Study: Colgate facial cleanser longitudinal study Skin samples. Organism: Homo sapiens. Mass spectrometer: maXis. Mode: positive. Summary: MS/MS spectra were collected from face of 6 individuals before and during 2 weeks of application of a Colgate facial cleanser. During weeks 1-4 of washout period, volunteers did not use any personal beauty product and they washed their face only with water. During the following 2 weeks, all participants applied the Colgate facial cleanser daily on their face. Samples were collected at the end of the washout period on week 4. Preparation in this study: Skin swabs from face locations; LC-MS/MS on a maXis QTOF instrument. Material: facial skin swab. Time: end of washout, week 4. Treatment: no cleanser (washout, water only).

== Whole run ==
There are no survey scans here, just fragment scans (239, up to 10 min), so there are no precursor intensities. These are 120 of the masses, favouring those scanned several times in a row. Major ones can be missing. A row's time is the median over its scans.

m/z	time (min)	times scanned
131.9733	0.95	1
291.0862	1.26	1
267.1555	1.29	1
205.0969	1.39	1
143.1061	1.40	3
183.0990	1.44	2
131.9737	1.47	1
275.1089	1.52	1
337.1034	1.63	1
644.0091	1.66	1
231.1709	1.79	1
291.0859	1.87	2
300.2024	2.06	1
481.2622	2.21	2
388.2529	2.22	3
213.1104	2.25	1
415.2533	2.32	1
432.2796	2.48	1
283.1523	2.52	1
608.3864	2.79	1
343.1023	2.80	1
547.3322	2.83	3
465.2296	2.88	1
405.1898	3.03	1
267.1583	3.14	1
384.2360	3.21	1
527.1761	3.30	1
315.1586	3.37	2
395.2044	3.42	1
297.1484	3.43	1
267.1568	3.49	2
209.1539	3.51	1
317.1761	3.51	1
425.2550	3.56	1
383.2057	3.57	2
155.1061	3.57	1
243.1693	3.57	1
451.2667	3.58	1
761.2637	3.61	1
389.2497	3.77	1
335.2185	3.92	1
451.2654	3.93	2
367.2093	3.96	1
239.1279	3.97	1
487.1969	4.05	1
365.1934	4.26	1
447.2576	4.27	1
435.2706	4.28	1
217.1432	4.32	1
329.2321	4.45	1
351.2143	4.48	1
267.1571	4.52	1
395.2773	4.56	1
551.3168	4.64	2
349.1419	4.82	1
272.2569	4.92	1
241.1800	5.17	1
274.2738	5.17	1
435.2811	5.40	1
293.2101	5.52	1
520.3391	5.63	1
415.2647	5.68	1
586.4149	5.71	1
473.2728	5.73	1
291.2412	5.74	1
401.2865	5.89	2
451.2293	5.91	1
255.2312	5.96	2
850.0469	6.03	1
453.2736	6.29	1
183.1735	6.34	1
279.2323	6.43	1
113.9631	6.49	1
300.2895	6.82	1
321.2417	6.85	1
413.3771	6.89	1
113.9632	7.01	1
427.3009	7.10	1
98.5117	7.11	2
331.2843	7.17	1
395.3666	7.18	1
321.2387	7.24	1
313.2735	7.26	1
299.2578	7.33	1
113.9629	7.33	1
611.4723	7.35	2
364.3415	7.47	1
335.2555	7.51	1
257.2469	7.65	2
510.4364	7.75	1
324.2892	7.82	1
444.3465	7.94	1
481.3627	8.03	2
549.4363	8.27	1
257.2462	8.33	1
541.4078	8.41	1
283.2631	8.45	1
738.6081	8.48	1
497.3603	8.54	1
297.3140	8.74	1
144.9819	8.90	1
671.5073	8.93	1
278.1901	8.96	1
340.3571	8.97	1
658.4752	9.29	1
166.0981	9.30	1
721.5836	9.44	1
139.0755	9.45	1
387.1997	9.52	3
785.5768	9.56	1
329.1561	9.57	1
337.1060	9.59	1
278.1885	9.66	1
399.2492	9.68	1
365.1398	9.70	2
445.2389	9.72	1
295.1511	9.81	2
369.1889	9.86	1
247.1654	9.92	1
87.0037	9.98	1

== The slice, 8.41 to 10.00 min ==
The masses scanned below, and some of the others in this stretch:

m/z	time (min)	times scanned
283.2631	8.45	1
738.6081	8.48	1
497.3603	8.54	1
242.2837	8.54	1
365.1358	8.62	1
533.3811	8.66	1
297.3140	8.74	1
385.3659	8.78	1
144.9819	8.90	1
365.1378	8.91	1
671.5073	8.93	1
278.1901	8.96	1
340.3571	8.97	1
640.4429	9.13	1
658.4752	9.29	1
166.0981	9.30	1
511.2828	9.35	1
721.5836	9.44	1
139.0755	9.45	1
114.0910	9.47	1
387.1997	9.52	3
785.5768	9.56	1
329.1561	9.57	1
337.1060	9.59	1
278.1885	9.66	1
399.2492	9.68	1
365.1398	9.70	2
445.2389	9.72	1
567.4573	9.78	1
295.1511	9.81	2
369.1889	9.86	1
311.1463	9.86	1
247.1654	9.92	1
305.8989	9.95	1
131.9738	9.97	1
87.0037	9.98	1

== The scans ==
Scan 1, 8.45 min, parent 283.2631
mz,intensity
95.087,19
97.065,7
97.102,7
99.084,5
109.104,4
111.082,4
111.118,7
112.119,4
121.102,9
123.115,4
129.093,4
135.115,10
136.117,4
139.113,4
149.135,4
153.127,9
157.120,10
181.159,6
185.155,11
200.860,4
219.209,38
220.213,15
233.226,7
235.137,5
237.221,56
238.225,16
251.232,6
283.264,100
Likely formula C18H34O2 ([M+H]+, ion C18H35O2+). (p = 0.84). Likely class: Fatty Acyls.
Fragment ions:
- 283.264 precursor
- 237.221 C16H29O+ loss of C2H6O
- 233.226 C17H29+
- 219.209 C16H27+
- 185.155 C11H21O2+ loss of C7H14
- 181.159 C12H21O+
- 153.127 C10H17O+
- 139.113 C9H15O+
- 121.102 C9H13+
- 97.102 C7H13+
- 97.065 C6H9O+
- 95.087 C7H11+

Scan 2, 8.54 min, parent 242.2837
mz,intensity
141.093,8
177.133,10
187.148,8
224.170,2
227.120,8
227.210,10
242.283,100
The ion is C16H36N+.

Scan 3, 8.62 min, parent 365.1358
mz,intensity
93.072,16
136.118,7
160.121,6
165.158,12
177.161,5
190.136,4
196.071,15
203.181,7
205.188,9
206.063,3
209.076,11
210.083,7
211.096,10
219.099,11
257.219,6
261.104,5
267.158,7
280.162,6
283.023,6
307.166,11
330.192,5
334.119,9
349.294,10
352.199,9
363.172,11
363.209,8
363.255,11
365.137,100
Best ion formula, uncertain: C20H22NaO5+. This ion alone may not settle the call.

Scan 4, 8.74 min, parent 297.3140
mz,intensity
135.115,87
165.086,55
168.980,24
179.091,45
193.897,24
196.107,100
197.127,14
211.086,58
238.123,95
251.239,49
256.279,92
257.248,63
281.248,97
Best ion formula, uncertain: C20H41O+. A better scan would help confirm this. Some main peaks are unassigned, so the spectrum may be mixed.

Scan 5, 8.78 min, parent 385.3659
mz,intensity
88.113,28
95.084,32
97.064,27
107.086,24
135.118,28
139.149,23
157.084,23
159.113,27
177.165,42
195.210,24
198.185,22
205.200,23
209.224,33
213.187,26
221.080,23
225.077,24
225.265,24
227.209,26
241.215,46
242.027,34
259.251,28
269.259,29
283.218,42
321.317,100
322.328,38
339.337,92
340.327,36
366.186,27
Best ion formula, uncertain: C24H49O3+. Some main peaks are unassigned, so the spectrum may be mixed.

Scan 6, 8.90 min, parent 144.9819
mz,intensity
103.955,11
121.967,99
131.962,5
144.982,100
Best ion formula, uncertain: C2H7ClO3P+. A better scan would help confirm this. Some main peaks are unassigned, so the spectrum may be mixed.

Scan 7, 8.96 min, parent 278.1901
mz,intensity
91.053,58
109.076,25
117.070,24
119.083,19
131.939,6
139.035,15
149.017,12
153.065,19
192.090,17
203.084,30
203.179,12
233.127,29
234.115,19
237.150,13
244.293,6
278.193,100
Fragments with one fitting formula: 117.070 C9H9+. No confident formula. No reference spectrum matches.

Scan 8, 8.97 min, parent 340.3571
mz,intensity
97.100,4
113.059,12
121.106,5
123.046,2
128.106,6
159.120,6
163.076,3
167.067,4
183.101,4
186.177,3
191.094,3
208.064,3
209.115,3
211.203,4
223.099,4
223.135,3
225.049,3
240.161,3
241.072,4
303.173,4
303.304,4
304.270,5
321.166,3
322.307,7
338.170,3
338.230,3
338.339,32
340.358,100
Best ion formula, uncertain: C22H46NO+.

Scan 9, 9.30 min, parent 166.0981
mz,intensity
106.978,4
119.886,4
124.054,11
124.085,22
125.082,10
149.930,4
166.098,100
Best ion formula, uncertain: C8H12N3O+. A better scan would help confirm this.

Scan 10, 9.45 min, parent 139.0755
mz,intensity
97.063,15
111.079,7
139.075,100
Best ion formula, uncertain: C8H11O2+. A better scan would help confirm this. (p = 0.85).
Fragment ions:
- 139.075 precursor
- 111.079 C7H11O+ loss of CO
- 97.063 C6H9O+ loss of C2H2O
Chance of each structure for C8H10O2 [M+H]+:
- 2,2,4-trimethylcyclopent-4-ene-1,3-dione, CC1=CC(=O)C(C)(C)C1=O: 0.11
- 6-methyl-1,3,6,6a-tetrahydrocyclopenta[c]furan-5-one, CC1C(=O)C=C2COCC21: 0.07
- 1,5-dimethyl-7-oxabicyclo[2.2.1]hept-5-en-2-one, CC1=CC2(C)OC1CC2=O: 0.05
- other: 0.77

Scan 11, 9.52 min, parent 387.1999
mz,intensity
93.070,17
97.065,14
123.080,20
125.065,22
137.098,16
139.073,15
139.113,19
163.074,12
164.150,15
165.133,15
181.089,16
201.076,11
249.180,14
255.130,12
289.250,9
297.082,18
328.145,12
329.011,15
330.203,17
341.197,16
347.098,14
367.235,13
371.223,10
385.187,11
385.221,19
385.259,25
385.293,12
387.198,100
Fragments with one fitting formula: 139.113 C9H15O+, 93.070 C7H9+. No confident formula. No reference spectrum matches.

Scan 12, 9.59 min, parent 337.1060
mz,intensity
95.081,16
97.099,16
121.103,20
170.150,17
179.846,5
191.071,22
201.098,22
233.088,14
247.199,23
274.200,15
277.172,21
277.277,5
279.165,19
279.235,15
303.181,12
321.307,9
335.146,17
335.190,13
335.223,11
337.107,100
Best ion formula, uncertain: C18H18NaO5+. A better scan would help confirm this. Some main peaks are unassigned, so the spectrum may be mixed.

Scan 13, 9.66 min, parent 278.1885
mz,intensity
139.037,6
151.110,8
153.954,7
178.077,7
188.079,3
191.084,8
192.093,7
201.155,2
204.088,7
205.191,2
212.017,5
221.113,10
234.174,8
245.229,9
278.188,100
The ion is C20H24N+. A better scan would help confirm this.

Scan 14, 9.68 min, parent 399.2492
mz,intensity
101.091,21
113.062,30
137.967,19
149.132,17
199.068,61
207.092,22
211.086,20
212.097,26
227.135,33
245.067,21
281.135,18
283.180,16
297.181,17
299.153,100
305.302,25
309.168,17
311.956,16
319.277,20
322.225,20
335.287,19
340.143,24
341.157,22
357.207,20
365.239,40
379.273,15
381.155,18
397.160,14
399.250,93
Best ion formula, uncertain: C18H40O7P+. A better scan would help confirm this. Some main peaks are unassigned, so the spectrum may be mixed.

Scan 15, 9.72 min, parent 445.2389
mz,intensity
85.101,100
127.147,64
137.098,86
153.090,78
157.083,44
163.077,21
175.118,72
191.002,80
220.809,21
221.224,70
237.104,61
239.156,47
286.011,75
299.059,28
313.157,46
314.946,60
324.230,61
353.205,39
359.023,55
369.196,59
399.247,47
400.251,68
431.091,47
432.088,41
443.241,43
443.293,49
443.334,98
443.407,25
Fragments with one fitting formula: 127.147 C9H19+, 85.101 C6H13+. No confident formula. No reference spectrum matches.

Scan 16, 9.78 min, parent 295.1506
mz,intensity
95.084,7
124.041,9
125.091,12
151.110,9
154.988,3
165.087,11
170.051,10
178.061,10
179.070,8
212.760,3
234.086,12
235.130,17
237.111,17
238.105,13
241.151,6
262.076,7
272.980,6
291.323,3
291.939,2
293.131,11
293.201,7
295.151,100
Best ion formula, uncertain: C14H24NaO5+. This spectrum alone may not be enough to confirm it.

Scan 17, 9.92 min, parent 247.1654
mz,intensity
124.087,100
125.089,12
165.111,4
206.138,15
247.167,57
The ion is C12H19N6+. A better scan would help confirm this. (p = 0.96).
Fragment ions:
- 247.167 precursor
- 206.138 C10H16N5+ loss of C2H3N
- 124.087 C6H10N3+

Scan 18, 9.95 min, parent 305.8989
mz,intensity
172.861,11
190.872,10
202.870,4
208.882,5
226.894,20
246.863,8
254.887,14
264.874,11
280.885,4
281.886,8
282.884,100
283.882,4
Reads as inorganic or metal-containing ion. (p = 0.80)

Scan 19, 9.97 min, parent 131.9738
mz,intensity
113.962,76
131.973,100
Reads as inorganic or metal-containing ion. (p = 0.80)

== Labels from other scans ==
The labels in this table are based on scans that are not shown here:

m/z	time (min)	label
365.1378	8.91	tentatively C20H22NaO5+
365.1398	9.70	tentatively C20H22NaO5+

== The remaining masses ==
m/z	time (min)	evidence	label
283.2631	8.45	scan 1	probably C18H34O2 [M+H]+
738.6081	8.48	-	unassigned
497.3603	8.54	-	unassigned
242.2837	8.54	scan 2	probably C16H36N+
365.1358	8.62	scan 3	tentatively C20H22NaO5+
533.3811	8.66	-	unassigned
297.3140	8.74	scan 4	tentatively C20H41O+ (the spectrum may be mixed)
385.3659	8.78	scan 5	tentatively C24H49O3+ (the spectrum may be mixed)
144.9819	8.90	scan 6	tentatively C2H7ClO3P+ (the spectrum may be mixed)
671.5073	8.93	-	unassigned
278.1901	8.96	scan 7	unassigned
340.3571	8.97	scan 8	tentatively C22H46NO+
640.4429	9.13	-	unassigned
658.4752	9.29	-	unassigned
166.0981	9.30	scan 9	tentatively C8H12N3O+
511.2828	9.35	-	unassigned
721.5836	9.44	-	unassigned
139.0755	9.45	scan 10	tentatively C8H11O2+
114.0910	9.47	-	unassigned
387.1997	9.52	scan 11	unassigned
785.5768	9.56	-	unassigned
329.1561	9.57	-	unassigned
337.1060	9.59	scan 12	tentatively C18H18NaO5+ (the spectrum may be mixed)
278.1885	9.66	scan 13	probably C20H24N+
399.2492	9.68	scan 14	tentatively C18H40O7P+ (the spectrum may be mixed)
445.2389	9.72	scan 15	unassigned
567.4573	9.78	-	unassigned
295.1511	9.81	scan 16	tentatively C14H24NaO5+
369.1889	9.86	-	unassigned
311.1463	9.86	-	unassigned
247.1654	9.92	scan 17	probably C12H19N6+
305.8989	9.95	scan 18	probably an inorganic or metal-containing ion
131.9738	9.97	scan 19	probably an inorganic or metal-containing ion
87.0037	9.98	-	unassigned